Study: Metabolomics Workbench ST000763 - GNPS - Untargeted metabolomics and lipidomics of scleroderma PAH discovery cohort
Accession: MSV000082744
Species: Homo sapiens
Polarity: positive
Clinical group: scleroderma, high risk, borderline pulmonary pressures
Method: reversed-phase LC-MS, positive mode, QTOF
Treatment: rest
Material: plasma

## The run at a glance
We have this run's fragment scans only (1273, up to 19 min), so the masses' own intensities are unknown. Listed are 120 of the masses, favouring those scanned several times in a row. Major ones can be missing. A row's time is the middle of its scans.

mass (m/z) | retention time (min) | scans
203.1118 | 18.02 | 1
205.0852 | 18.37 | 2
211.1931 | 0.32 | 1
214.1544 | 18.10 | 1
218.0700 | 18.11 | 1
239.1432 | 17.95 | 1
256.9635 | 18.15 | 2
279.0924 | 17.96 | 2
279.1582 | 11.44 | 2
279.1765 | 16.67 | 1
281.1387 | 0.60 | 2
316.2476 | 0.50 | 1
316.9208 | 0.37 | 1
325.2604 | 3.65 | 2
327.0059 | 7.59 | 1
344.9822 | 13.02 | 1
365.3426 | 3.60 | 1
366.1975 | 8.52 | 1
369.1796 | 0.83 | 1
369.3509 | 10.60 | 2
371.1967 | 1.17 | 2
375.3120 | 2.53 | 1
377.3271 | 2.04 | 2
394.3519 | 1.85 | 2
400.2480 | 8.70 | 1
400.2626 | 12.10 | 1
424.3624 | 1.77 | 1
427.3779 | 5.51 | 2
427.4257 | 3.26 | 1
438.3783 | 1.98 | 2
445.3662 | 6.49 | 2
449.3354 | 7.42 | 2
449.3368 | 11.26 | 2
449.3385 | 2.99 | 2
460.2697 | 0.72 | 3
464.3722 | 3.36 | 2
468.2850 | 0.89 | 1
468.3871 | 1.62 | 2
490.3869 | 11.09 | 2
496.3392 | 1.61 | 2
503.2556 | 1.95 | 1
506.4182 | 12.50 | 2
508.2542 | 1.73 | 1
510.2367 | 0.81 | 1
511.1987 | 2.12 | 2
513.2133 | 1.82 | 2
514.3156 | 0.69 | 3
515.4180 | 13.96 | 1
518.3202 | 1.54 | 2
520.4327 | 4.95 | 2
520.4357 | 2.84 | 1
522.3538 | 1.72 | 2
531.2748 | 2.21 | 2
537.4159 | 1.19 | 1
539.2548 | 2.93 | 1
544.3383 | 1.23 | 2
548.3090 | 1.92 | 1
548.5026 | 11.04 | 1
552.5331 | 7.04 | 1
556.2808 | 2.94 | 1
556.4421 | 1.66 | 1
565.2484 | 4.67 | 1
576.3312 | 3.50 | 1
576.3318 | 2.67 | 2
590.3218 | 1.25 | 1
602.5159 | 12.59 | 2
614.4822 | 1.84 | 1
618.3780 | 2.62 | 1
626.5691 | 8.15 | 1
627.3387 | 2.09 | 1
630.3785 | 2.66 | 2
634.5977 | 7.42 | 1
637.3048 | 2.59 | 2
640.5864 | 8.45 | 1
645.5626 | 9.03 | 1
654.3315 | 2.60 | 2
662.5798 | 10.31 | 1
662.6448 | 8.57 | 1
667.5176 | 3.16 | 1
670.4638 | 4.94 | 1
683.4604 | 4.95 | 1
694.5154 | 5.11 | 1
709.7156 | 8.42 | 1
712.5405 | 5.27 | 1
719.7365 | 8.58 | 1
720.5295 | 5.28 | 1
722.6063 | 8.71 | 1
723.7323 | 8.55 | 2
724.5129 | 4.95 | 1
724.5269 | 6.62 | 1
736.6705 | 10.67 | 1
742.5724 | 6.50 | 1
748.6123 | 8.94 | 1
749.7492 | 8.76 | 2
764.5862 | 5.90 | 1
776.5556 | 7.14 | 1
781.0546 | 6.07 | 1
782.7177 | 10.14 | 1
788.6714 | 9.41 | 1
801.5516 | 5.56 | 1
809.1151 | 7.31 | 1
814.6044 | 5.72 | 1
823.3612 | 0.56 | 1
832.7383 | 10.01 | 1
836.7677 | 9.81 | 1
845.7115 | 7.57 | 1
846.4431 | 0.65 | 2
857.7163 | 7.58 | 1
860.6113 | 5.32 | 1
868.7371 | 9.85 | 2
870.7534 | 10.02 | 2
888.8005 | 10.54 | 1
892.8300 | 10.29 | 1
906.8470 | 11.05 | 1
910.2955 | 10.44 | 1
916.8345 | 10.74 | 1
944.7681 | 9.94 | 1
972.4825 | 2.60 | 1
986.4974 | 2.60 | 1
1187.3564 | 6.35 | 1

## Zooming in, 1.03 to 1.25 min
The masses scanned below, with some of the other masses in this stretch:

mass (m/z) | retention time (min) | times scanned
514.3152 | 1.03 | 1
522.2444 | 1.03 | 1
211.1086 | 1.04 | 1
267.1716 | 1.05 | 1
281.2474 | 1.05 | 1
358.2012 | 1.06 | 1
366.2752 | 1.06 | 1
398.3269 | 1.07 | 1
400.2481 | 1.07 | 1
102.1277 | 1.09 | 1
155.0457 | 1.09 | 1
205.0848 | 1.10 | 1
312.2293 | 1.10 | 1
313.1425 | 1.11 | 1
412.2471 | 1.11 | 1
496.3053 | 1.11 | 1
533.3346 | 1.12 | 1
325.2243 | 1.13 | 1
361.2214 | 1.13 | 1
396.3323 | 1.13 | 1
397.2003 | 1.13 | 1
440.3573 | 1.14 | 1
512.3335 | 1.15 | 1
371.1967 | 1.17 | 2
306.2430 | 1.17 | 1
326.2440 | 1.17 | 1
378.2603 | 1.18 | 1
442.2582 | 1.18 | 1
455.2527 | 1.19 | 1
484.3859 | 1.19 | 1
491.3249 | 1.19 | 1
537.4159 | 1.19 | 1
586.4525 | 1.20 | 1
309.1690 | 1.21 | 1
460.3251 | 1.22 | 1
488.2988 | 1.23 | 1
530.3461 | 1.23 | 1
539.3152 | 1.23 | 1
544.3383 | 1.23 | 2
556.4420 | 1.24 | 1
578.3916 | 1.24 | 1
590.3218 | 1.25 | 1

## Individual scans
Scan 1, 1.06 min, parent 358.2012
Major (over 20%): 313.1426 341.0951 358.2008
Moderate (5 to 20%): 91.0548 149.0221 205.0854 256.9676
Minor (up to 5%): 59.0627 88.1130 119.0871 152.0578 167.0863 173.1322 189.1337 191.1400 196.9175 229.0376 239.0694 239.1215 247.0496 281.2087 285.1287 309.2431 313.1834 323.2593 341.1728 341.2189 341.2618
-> Neutral losses: C2H7N to 313.1426. Small ions: 173.1322 C13H17+, 91.0548 C7H7+. Commonly read as 91.0548 (benzyl or tropylium), though other structures fit.

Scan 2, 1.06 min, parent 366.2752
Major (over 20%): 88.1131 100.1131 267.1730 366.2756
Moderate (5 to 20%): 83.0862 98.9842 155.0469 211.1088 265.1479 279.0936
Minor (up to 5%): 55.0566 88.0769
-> Ion formula probably C18H41NO4P+. Confidence 0.69. Class: Organic phosphoric acids and derivatives.
Peak assignments: 83.0862 C6H11+; 88.1131 C5H14N+; 98.9842 H4O4P+; 100.1131 C6H14N+; 155.0469 C4H12O4P+; 211.1088 C8H20O4P+; 267.1730 C12H28O4P+ (C6H13N lost); 366.2756 C18H41NO4P+ (precursor)

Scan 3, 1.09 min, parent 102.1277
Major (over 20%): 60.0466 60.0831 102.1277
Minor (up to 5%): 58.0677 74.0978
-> Ion formula probably C6H16N+.

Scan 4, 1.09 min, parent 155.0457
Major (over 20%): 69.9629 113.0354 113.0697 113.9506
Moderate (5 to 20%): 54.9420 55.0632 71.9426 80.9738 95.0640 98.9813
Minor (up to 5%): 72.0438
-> Likely inorganic or metal-containing ion. Confidence 0.80.

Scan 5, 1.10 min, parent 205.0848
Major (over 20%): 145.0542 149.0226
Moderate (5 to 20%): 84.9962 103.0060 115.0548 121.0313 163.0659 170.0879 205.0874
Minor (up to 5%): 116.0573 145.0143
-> [M+H-H2O]+ of C12H14O4; best candidate, uncertain: Monobutyl phthalate, CCCCOC(=O)c1ccccc1C(=O)O. Confidence 0.63. Class: Benzene and substituted derivatives. A better scan would help confirm this.
Candidates for C12H14O4 [M+H-H2O]+, with the chance of each: Monobutyl phthalate, CCCCOC(=O)c1ccccc1C(=O)O: 63%; Diethyl phthalate, CCOC(=O)c1ccccc1C(=O)OCC: 3%; other: 34%
Peak assignments: 115.0548 C9H7+ (C3H6O3 lost); 149.0226 C8H5O3+ (C4H8 lost); 205.0874 C12H13O3+ (precursor)

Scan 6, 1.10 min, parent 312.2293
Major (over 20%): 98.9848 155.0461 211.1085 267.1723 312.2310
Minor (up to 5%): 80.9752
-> C14H35NO4P+; most likely C14H31O4P as [M+NH4]+. No structure assigned. Confidence 0.71. Class: Organic phosphoric acids and derivatives.
Candidates for C14H31O4P [M+NH4]+, with the chance of each: dibutyl hexyl phosphate, CCCCCCOP(=O)(OCCCC)OCCCC: 11%; butyl ethyl octyl phosphate, CCCCCCCCOP(=O)(OCC)OCCCC: 4%; other: 85%
Peak assignments: 98.9848 H4O4P+; 155.0461 C4H12O4P+; 211.1085 C8H20O4P+; 267.1723 C12H28O4P+ (C2H7N lost); 312.2310 C14H35NO4P+ (precursor)

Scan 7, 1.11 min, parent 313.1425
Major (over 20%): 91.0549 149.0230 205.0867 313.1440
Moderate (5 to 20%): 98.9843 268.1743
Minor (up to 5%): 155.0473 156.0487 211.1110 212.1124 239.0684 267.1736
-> Likely Benzyl butyl phthalate, CCCCOC(=O)c1ccccc1C(=O)OCc1ccccc1 or a close isomer (C19H20O4, [M+H]+). Confidence 0.89. Class: Benzene and substituted derivatives.
Peak assignments: 91.0549 C7H7+; 149.0230 C8H5O3+; 205.0867 C12H13O3+; 313.1440 C19H21O4+ (precursor)

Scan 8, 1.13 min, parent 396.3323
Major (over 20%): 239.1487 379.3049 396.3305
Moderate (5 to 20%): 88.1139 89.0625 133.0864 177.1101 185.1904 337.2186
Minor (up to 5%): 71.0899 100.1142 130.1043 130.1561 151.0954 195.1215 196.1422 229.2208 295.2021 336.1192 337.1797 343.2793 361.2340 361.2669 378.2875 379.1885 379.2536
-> C20H46NO6+; most likely C20H42O6 as [M+NH4]+. No structure assigned. Confidence 0.89. Class: Organooxygen compounds. A better scan would help confirm this.
Candidates for C20H42O6 [M+NH4]+, with the chance of each: 2-[2-[2-[2-(2-decoxyethoxy)ethoxy]ethoxy]ethoxy]ethanol, CCCCCCCCCCOCCOCCOCCOCCOCCO: 48%; CC(C)CCCCCCCOCCOCCOCCOCCOCCO: 7%; CCCCCCC(C)CCOCCOCCOCCOCCOCCO: 4%; CC(C)CCCC(C)CCOCCOCCOCCOCCOCCO: 3%; CCCCCCCC(C)COCCOCCOCCOCCOCCO: 3%; other: 35%
Peak assignments: 133.0864 C6H13O3+; 185.1904 C12H25O+; 239.1487 C10H23O6+; 379.3049 C20H43O6+ (NH3 lost); 396.3305 C20H46NO6+ (precursor)

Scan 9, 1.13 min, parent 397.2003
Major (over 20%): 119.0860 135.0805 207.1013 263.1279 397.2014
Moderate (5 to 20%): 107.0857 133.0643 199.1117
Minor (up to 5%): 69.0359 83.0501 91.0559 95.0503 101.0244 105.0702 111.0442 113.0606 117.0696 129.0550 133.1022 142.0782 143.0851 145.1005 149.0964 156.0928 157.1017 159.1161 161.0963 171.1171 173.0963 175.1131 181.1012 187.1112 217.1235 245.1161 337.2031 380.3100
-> Ion formula probably C24H29O5+. Confidence 0.58.
Candidates for C24H30O6 [M+H-H2O]+, with the chance of each: Dimethyldibenzylidene sorbitol, Cc1ccc(C2OC3COC(c4ccc(C)c(C)c4)OC3C(C(O)CO)O2)cc1C: 10%; Cc1cc(C)cc(C2OC3COC(c4cc(C)cc(C)c4)OC3C(C(O)CO)O2)c1: 3%; other: 87%
Peak assignments: 83.0501 C5H7O+; 101.0244 C4H5O3+; 105.0702 C8H9+; 107.0857 C8H11+; 111.0442 C6H7O2+; 119.0860 C9H11+; 129.0550 C6H9O3+; 133.0643 C9H9O+; 133.1022 C10H13+; 135.0805 C9H11O+; 145.1005 C11H13+; 149.0964 C10H13O+; 157.1017 C12H13+; 161.0963 C11H13O+; 171.1171 C13H15+; 173.0963 C12H13O+; 199.1117 C14H15O+; 207.1013 C12H15O3+; 217.1235 C14H17O2+; 263.1279 C15H19O4+; 397.2014 C24H29O5+ (precursor)

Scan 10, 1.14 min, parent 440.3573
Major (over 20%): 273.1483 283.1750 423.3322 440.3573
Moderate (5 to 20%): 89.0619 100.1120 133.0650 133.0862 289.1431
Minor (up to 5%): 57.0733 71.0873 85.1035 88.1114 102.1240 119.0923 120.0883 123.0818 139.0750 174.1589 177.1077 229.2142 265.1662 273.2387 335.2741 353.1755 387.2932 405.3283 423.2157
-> Tentatively CCCCCCCCCCOCCOCCOCCOCCOCCOCCO or a related isomer (C22H46O7, [M+NH4]+). Confidence 0.56. Class: Organooxygen compounds.
Peak assignments: 133.0650 C9H9O+; 133.0862 C6H13O3+; 283.1750 C12H27O7+; 423.3322 C22H47O7+ (NH3 lost); 440.3573 C22H50NO7+ (precursor)

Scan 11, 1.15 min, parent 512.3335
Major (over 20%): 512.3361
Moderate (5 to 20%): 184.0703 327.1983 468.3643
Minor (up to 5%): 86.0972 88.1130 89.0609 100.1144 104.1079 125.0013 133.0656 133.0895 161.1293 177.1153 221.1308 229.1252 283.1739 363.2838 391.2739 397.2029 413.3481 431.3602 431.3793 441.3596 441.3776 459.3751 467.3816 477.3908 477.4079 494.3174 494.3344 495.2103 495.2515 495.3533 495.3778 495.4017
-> Ion formula probably C24H51NO8P+.

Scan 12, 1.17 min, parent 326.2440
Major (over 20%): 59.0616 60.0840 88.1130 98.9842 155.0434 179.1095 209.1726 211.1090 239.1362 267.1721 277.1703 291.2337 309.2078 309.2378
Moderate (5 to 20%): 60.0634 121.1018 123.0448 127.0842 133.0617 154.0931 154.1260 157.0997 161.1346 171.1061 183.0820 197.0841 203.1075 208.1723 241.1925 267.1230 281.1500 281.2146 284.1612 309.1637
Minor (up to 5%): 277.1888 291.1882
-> Neutral losses: C3H9N to 267.1721. Small ions: 123.0448 C7H7O2+, 121.1018 C9H13+, 88.1130 C5H14N+. Candidate ion formulas, none certain: C15H37NO4P+ 0.17.

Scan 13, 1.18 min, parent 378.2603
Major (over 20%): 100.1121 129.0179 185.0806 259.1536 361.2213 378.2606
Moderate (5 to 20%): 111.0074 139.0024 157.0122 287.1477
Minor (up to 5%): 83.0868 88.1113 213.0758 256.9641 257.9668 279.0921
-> Small ions: 111.0074 C5H3O3+, 100.1121 C6H14N+.

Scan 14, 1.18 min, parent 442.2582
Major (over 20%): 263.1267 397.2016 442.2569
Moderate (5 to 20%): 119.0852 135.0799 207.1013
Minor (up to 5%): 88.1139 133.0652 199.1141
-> Ion formula probably C26H36NO5+. This ion alone may not settle the call. Confidence 0.71.
Peak assignments: 119.0852 C9H11+; 133.0652 C9H9O+; 135.0799 C9H11O+; 207.1013 C12H15O3+; 263.1267 C15H19O4+; 397.2016 C24H29O5+ (C2H7N lost); 442.2569 C26H36NO5+ (precursor)

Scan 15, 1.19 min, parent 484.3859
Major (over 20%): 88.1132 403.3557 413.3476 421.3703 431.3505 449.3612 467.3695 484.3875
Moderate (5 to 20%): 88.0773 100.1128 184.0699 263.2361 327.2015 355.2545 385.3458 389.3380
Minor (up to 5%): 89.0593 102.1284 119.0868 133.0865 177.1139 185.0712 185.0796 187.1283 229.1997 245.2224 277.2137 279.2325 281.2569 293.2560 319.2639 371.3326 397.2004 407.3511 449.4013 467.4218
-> Small ions: 100.1128 C6H14N+, 88.1132 C5H14N+.

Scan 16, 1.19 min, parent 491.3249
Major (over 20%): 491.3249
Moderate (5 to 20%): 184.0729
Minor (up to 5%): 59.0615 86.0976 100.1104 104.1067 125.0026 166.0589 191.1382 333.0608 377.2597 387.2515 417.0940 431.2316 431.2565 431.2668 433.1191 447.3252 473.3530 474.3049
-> Tentatively the lipid SM 19:2;O2 (C24H47N2O6P, [M+H]+). A better scan would help confirm this. Confidence 0.68.
Peak assignments: 104.1067 C5H14NO+; 184.0729 C5H15NO4P+; 191.1382 C8H19N2O3+; 431.2565 C22H40O6P+ (C2H8N2 lost); 431.2668 C21H40N2O5P+ (C3H8O lost); 491.3249 C24H48N2O6P+ (precursor)

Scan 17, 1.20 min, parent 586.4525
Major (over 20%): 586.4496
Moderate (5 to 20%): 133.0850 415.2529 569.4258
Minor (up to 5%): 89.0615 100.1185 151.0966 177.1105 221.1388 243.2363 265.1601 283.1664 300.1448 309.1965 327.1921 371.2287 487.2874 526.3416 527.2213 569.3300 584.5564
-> Tentatively CCCCCCCCCCCOCCOCCOCCOCCOCCOCCOCCOCCOCCO or a related isomer (C29H60O10, [M+NH4]+). Confidence 0.50. Class: Organooxygen compounds.
Candidates for C29H60O10 [M+NH4]+, with the chance of each: CCCCCCCCCCCOCCOCCOCCOCCOCCOCCOCCOCCOCCO: 24%; CCCCCCCCCC(C)OCCOCCOCCOCCOCCOCCOCCOCCOCCO (in silico): 5%; other: 71%
Peak assignments: 133.0850 C6H13O3+; 221.1388 C10H21O5+; 371.2287 C16H35O9+; 415.2529 C18H39O10+; 569.4258 C29H61O10+ (NH3 lost); 586.4496 C29H64NO10+ (precursor)

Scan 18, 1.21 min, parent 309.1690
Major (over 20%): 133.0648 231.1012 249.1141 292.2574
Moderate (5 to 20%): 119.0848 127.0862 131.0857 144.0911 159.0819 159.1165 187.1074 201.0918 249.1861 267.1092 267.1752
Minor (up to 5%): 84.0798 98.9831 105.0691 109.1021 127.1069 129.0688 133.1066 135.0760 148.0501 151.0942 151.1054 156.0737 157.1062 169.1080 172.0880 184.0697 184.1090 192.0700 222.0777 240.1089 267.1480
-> Ion formula probably C17H25O5+. A better scan would help confirm this. Confidence 0.73.
Peak assignments: 119.0848 C9H11+; 131.0857 C10H11+; 133.0648 C9H9O+; 159.1165 C12H15+; 231.1012 C14H15O3+

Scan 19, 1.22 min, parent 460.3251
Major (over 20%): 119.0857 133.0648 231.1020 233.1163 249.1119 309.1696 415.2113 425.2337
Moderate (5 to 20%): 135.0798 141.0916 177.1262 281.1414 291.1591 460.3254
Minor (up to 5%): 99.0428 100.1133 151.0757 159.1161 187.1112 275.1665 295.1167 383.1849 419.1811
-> Small ions: 141.0916 C8H13O2+, 119.0857 C9H11+.

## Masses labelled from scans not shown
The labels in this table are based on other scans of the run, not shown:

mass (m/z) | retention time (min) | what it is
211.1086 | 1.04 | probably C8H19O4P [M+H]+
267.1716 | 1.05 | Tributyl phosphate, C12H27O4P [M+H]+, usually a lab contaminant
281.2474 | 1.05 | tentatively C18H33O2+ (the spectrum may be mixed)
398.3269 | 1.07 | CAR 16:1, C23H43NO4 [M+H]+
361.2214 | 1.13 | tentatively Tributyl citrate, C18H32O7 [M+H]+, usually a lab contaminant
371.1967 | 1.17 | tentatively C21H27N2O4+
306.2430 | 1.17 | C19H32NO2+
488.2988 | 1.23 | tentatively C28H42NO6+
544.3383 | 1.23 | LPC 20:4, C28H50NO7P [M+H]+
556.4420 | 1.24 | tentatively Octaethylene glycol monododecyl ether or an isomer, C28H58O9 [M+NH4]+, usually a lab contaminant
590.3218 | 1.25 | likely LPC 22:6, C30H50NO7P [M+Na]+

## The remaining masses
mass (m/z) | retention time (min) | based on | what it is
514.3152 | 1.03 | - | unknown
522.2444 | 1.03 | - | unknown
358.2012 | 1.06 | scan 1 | unknown
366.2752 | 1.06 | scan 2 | tentatively C18H41NO4P+
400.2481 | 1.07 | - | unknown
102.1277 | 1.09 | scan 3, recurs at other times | tentatively C6H16N+ (perhaps background, or a peak's tail)
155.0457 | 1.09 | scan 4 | probably an inorganic or metal-containing ion
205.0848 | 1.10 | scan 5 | tentatively Monobutyl phthalate, C12H14O4 [M+H-H2O]+, usually a lab contaminant
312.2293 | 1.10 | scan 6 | probably C14H31O4P [M+NH4]+
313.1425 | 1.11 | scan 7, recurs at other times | likely Benzyl butyl phthalate or an isomer, C19H20O4 [M+H]+, usually a lab contaminant (perhaps background, or a peak's tail)
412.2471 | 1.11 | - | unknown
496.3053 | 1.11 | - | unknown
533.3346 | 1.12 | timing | probably [2M+H]+ of the molecule that gives 267.1716 (Tributyl phosphate), usually a lab contaminant
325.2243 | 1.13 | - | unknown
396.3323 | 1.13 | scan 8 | probably C20H42O6 [M+NH4]+
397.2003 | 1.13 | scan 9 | tentatively C24H29O5+
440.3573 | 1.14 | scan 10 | tentatively CCCCCCCCCCOCCOCCOCCOCCOCCOCCO or an isomer, C22H46O7 [M+NH4]+, usually a lab contaminant
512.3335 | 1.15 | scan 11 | tentatively C24H51NO8P+
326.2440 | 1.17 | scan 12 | unknown
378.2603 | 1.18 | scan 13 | unknown
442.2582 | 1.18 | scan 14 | tentatively C26H36NO5+
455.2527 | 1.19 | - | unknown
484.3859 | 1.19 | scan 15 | unknown
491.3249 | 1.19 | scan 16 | tentatively SM 19:2;O2, C24H47N2O6P [M+H]+
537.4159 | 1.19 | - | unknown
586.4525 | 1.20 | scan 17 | tentatively CCCCCCCCCCCOCCOCCOCCOCCOCCOCCOCCOCCOCCO or an isomer, C29H60O10 [M+NH4]+, usually a lab contaminant
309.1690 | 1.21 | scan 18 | tentatively C17H25O5+
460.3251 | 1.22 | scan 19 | unknown
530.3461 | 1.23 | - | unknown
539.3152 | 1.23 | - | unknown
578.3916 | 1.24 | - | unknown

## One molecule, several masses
- At 1.05 min, 2 masses probably come from one molecule, Tributyl phosphate (C12H27O4P), usually a lab contaminant: 267.1716 [M+H]+ and 533.3346 [2M+H]+.